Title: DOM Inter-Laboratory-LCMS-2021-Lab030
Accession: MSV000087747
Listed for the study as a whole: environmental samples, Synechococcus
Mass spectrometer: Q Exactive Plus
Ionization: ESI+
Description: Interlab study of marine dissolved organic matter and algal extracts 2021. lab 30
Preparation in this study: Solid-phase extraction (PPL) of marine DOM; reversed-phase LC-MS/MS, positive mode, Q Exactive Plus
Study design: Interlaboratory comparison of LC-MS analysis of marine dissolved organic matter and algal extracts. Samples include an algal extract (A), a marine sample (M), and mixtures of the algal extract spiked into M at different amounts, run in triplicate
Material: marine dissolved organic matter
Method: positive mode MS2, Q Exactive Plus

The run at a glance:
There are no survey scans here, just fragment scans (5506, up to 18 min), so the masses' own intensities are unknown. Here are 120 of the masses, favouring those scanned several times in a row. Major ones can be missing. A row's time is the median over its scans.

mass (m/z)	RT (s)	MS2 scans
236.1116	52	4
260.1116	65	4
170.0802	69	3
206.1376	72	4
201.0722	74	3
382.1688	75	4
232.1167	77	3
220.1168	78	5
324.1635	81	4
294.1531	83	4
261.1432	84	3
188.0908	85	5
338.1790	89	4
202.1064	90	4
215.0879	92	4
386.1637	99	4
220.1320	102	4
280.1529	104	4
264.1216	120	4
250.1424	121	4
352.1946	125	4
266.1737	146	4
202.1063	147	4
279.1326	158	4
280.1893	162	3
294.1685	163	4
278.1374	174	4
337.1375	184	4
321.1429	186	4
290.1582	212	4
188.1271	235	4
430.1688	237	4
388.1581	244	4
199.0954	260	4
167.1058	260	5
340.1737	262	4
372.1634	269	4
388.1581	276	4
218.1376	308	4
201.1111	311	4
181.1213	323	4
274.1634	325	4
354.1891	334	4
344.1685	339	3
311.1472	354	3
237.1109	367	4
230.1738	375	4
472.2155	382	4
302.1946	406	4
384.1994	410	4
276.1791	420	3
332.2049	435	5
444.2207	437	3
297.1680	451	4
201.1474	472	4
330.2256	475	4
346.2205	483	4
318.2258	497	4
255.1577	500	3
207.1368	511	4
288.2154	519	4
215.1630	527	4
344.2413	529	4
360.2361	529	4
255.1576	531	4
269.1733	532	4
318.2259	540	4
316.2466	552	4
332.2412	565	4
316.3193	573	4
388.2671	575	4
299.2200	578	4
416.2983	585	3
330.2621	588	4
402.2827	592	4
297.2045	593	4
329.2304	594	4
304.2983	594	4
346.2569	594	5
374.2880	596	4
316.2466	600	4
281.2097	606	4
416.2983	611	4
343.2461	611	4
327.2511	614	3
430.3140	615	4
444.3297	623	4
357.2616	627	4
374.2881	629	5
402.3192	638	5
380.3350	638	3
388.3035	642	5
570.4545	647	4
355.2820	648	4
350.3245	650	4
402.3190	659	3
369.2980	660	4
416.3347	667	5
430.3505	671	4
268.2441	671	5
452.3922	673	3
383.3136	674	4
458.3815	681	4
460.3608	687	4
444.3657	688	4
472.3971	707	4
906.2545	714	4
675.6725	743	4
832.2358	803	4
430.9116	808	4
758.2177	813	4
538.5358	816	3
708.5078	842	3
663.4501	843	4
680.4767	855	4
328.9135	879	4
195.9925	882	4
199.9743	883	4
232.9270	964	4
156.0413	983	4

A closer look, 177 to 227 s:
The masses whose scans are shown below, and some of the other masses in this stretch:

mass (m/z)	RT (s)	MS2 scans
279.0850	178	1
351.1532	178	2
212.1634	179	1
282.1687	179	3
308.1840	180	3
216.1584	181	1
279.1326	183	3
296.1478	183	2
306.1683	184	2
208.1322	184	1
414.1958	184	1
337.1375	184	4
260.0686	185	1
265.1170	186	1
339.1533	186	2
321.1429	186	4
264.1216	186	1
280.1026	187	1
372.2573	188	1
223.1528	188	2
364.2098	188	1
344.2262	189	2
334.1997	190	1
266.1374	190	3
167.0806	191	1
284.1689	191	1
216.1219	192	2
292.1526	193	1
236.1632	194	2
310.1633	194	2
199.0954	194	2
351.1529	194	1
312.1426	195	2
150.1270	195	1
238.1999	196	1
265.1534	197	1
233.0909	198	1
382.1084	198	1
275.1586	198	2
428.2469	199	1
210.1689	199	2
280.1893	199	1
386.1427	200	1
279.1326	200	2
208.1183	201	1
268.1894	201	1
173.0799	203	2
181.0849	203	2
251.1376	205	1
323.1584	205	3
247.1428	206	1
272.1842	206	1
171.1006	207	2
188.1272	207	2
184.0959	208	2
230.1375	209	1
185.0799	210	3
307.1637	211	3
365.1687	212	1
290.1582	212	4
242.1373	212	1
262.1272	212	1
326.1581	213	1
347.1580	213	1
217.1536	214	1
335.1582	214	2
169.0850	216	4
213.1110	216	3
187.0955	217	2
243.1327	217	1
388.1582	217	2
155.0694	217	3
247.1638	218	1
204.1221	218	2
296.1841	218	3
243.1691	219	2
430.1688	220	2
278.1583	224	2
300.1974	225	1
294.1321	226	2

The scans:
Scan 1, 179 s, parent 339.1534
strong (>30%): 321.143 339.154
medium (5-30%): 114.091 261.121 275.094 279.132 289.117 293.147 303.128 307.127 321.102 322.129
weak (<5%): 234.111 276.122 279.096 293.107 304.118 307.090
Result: The ion is C16H23N2O6+. Confidence 0.94.
Candidates for C16H22N2O6 [M+H]+, with the chance of each: Pyriferine b, C=C1CCC(OC)C(=O)C1=C(O)C1(C)NC(=O)CCC(N)C(=O)O1 (0.13); something else (0.87)

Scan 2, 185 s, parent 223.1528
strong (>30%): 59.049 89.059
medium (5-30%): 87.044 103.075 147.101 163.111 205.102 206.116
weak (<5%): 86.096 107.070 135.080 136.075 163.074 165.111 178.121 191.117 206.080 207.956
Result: Likely formula C10H22O5 ([M+H]+, ion C10H23O5+). Confidence 1.00. Likely class: Organooxygen compounds.

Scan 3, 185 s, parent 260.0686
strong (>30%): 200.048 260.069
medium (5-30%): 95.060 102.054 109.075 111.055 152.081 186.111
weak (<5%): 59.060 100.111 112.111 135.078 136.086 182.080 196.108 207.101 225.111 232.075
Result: Likely formula C9H13N3O4S ([M+H]+, ion C9H14N3O4S+). Confidence 0.93. Likely class: Carboxylic acids and derivatives.

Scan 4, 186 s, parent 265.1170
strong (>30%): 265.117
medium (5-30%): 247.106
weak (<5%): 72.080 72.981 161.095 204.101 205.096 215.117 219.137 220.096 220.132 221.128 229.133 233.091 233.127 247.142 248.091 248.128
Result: Assigned product ions: 248.091 C13H14NO4+, 247.106 C13H15N2O3+, 233.091 C12H13N2O3+, 205.096 C11H13N2O2+, 204.101 C12H14NO2+, 72.080 C4H10N+. The ion is C13H17N2O4+. Confidence 0.99.

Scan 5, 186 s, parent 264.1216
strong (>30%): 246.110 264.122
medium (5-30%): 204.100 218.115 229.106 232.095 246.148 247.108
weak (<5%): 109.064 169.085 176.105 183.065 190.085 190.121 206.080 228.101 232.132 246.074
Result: The ion is C14H18NO4+. Confidence 0.98.

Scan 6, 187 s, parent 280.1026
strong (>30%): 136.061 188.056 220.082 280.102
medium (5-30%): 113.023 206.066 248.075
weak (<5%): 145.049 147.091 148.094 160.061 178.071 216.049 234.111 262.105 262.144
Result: Likely formula C11H13N5O4 ([M+H]+, ion C11H14N5O4+). Confidence 0.97. Likely class: Carboxylic acids and derivatives.
Candidates for C11H13N5O4 [M+H]+, with the chance of each: COC(=O)CC(Nc1ncnc2nc[nH]c12)C(=O)OC (in silico) (0.17); something else (0.83)

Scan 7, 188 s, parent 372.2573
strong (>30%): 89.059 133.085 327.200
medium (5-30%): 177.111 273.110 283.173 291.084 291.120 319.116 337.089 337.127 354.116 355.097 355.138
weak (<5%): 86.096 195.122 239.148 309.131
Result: Likely formula C16H34O8 ([M+NH4]+, ion C16H38NO8+). Confidence 0.95. Likely class: Organooxygen compounds.
Candidates for C16H34O8 [M+NH4]+, with the chance of each: CCOCCOCCOCCOCCOCCOCCOCCO (0.20); something else (0.80)

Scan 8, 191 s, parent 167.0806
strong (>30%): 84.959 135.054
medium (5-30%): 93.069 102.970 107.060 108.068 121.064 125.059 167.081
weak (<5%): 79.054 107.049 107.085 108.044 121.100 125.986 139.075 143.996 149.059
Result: Likely formula C8H10N2O2 ([M+H]+, ion C8H11N2O2+). Confidence 0.97.

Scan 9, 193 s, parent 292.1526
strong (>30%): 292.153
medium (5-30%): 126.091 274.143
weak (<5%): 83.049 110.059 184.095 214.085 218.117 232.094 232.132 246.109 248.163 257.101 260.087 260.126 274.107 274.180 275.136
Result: The ion is C16H22NO4+. Confidence 0.99.

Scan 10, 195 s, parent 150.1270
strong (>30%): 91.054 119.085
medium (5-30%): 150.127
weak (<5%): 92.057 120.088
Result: The ion is C10H16N+. Confidence 1.00. Likely class: Benzene and substituted derivatives.

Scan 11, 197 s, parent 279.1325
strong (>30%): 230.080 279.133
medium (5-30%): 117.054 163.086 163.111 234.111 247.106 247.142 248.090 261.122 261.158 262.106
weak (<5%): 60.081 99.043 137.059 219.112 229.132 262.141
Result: The ion is C14H19N2O4+. Confidence 0.91.

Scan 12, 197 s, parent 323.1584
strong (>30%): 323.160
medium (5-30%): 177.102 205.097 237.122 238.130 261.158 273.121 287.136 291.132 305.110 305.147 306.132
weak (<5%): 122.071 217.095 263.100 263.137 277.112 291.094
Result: Peaks explained: 305.147 C16H21N2O4+, 291.132 C15H19N2O4+, 261.158 C15H21N2O2+, 237.122 C12H17N2O3+. The ion is C16H23N2O5+. Confidence 0.97.

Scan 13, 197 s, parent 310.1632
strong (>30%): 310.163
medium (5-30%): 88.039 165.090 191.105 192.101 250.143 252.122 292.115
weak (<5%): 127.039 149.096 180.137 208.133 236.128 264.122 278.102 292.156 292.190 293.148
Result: The ion is C16H24NO5+. Confidence 1.00.

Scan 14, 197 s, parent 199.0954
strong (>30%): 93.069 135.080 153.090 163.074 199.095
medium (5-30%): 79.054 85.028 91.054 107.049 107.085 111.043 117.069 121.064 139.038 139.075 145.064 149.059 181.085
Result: The ion is C10H15O4+. Confidence 1.00.

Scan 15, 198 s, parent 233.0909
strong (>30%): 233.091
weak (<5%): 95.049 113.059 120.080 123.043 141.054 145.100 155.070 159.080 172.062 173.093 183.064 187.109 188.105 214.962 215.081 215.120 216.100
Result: Likely formula C12H12N2O3 ([M+H]+, ion C12H13N2O3+). Confidence 0.94.
Candidates for C12H12N2O3 [M+H]+, with the chance of each: nalidixic acid, CCn1cc(C(=O)O)c(=O)c2ccc(C)nc21 (0.19); something else (0.81)

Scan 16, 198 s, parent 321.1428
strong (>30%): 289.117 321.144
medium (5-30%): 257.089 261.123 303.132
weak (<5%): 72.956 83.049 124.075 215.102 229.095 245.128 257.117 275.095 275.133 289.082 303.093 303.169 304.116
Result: The ion is C16H21N2O5+. Confidence 1.00.

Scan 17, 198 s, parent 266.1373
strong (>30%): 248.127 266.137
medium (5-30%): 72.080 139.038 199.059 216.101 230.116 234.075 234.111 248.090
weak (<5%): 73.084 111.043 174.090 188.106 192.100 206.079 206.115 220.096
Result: Peaks explained: 248.127 C14H18NO3+, 234.111 C13H16NO3+, 139.038 C7H7O3+. The ion is C14H20NO4+. Confidence 1.00.

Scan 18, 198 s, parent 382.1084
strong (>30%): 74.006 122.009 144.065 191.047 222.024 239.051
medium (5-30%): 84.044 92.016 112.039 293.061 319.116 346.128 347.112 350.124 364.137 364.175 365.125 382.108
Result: Assigned ions: 239.051 C7H15N2O3S2+, 222.024 C7H12NO3S2+, 191.047 C6H11N2O3S+, 144.065 C6H10NO3+. Likely formula C13H23N3O6S2 ([M+H]+, ion C13H24N3O6S2+). Confidence 0.93.

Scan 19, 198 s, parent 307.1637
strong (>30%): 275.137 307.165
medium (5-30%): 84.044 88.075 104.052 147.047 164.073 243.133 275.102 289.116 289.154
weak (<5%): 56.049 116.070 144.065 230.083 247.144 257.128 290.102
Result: The ion is C16H23N2O4+. Another ion of the same compound would help confirm this. Confidence 0.97.

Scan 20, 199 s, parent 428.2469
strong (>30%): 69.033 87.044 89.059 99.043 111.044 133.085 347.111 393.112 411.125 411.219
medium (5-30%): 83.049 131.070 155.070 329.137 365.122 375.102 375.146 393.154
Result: Likely formula C18H34O10 ([M+NH4]+, ion C18H38NO10+). Confidence 0.95.

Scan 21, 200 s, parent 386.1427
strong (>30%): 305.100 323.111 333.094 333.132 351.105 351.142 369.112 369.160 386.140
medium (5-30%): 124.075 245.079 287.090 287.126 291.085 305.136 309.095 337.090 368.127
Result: Assigned product ions: 351.105 C17H19O8+, 323.111 C16H19O7+. The ion is C17H24NO9+. Confidence 1.00.

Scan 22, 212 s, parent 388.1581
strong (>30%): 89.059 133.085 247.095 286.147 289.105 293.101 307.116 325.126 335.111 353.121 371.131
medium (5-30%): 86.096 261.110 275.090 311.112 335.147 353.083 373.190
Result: The ion is C17H26NO9+. Confidence 1.00.

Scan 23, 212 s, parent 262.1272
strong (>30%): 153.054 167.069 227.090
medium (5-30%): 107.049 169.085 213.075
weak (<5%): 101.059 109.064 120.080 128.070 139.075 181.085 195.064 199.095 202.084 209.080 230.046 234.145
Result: Peaks explained: 227.090 C11H15O5+, 167.069 C9H11O3+, 153.054 C8H9O3+. Likely formula C11H16O6 ([M+NH4]+, ion C11H20NO6+). Confidence 0.99.

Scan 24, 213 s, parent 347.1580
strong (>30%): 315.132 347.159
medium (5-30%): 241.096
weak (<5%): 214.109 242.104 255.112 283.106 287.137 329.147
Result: The ion is C18H23N2O5+. Confidence 1.00.

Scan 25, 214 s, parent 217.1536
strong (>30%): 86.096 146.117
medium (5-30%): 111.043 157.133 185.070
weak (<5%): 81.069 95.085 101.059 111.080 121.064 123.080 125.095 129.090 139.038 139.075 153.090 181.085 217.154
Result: Likely formula C10H20N2O3 ([M+H]+, ion C10H21N2O3+). Confidence 0.94. Likely class: Carboxylic acids and derivatives.

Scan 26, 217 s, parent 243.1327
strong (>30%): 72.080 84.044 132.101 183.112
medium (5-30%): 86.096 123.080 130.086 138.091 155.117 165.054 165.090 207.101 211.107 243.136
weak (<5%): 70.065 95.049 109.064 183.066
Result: Assigned product ions: 183.112 C9H15N2O2+, 72.080 C4H10N+. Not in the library, but it fragments like Pyroglutamylvaline (CC(C)C(NC(=O)C1CCC(=O)N1)C(=O)O) offset by +14.0157 = +CH2. (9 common, 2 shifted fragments) So [M+H]+ of C11H18N2O4. Most simply one more CH2 (methylated form or homolog), position undetermined. The formula is firmer than the structure.

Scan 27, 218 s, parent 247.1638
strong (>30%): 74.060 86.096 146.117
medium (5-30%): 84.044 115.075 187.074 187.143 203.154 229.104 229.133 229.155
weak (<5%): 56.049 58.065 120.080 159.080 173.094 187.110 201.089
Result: Fragments: 187.143 C9H19N2O2+, 146.117 C7H16NO2+, 86.096 C5H12N+, 74.060 C3H8NO+. Likely formula C11H22N2O4 ([M+H]+, ion C11H23N2O4+). Confidence 0.96.
Candidates for C11H22N2O4 [M+H]+, with the chance of each: COC(=O)C(CC(C)C)NC(=O)C(N)C(C)O (in silico) (0.10); CCC(C)C(NC(=O)C(N)C(C)O)C(=O)OC (in silico) (0.03); something else (0.87)

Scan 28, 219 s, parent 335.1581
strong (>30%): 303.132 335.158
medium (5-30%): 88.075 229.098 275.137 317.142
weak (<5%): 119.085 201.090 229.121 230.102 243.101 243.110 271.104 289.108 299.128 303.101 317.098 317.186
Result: The ion is C17H23N2O5+. Confidence 0.90.

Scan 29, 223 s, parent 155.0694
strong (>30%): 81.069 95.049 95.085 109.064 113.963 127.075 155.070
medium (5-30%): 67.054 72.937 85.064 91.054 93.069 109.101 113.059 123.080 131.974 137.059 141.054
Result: The ion is C8H11O3+. Confidence 0.99.

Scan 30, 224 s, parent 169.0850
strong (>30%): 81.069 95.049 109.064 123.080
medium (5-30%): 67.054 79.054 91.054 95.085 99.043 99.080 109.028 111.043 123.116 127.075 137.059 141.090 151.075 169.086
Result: Fragment formulas: 151.075 C9H11O2+, 123.080 C8H11O+, 109.064 C7H9O+, 95.085 C7H11+, 95.049 C6H7O+, 81.069 C6H9+. The ion is C9H13O3+. Confidence 1.00.

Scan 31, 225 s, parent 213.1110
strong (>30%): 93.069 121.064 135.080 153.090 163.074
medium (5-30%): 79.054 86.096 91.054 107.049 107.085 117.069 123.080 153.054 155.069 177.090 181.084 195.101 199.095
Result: Fragment formulas: 163.074 C10H11O2+, 135.080 C9H11O+, 93.069 C7H9+. The ion is C11H17O4+. Confidence 1.00.

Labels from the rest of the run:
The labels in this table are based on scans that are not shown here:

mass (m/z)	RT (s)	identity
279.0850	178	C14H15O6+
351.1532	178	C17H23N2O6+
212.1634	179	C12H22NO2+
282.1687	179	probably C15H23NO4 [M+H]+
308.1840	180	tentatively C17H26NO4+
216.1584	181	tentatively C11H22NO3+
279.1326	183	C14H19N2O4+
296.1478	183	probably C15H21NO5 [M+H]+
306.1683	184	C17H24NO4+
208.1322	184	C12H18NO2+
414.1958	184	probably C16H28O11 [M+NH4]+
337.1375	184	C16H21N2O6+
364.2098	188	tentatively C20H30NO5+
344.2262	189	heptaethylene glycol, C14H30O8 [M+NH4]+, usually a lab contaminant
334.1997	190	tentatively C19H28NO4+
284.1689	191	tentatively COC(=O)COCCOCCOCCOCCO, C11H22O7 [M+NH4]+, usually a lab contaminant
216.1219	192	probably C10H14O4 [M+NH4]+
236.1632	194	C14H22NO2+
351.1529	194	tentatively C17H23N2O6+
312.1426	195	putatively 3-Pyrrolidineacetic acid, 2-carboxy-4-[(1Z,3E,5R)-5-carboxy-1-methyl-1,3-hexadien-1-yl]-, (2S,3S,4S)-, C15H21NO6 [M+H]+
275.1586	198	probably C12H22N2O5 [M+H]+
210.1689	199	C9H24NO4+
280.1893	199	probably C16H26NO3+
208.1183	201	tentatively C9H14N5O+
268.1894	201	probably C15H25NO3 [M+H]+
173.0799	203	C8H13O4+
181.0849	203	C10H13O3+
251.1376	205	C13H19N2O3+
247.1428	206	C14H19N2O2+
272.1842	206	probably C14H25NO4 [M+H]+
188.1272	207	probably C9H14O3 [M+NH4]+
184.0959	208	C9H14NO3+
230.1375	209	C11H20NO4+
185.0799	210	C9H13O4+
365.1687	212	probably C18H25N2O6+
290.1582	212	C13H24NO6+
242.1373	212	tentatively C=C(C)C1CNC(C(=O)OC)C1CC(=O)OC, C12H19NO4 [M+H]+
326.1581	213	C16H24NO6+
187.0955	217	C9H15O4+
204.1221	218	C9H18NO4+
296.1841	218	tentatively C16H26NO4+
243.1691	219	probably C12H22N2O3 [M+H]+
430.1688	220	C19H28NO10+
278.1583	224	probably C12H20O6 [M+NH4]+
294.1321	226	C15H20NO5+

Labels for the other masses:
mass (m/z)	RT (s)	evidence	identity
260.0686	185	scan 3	probably C9H13N3O4S [M+H]+
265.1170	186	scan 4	C13H17N2O4+
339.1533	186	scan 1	C16H23N2O6+
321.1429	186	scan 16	C16H21N2O5+
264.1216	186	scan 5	C14H18NO4+
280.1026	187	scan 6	probably C11H13N5O4 [M+H]+
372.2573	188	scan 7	probably C16H34O8 [M+NH4]+
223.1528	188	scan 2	probably C10H22O5 [M+H]+
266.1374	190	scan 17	C14H20NO4+
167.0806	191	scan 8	probably C8H10N2O2 [M+H]+
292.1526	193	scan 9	C16H22NO4+
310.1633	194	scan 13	C16H24NO5+
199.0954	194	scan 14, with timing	probably [M+H]+ of the molecule that gives 216.1219 (C10H14O4)
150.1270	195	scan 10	C10H16N+
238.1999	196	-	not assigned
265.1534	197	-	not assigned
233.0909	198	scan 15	probably C12H12N2O3 [M+H]+
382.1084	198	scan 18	probably C13H23N3O6S2 [M+H]+
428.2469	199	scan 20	probably C18H34O10 [M+NH4]+
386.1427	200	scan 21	C17H24NO9+
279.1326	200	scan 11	C14H19N2O4+
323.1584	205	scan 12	C16H23N2O5+
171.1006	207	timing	probably [M+H]+ of the molecule that gives 188.1272 (C9H14O3)
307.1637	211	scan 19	probably C16H23N2O4+
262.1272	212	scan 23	probably C11H16O6 [M+NH4]+
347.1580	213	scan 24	C18H23N2O5+
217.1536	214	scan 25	probably C10H20N2O3 [M+H]+
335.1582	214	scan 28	C17H23N2O5+
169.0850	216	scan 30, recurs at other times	C9H13O3+ (perhaps background, or a peak's tail)
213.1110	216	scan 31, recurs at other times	C11H17O4+ (perhaps background, or a peak's tail)
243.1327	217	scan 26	probably C11H18N2O4 [M+H]+
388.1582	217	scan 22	C17H26NO9+
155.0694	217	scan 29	C8H11O3+
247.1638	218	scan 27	probably C11H22N2O4 [M+H]+
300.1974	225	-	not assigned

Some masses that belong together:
- At 192 s, 2 masses probably come from one molecule, C10H14O4: 216.1219 [M+NH4]+ and 199.0954 [M+H]+.
- At 207 s, 2 masses probably come from one molecule, C9H14O3: 188.1272 [M+NH4]+ and 171.1006 [M+H]+.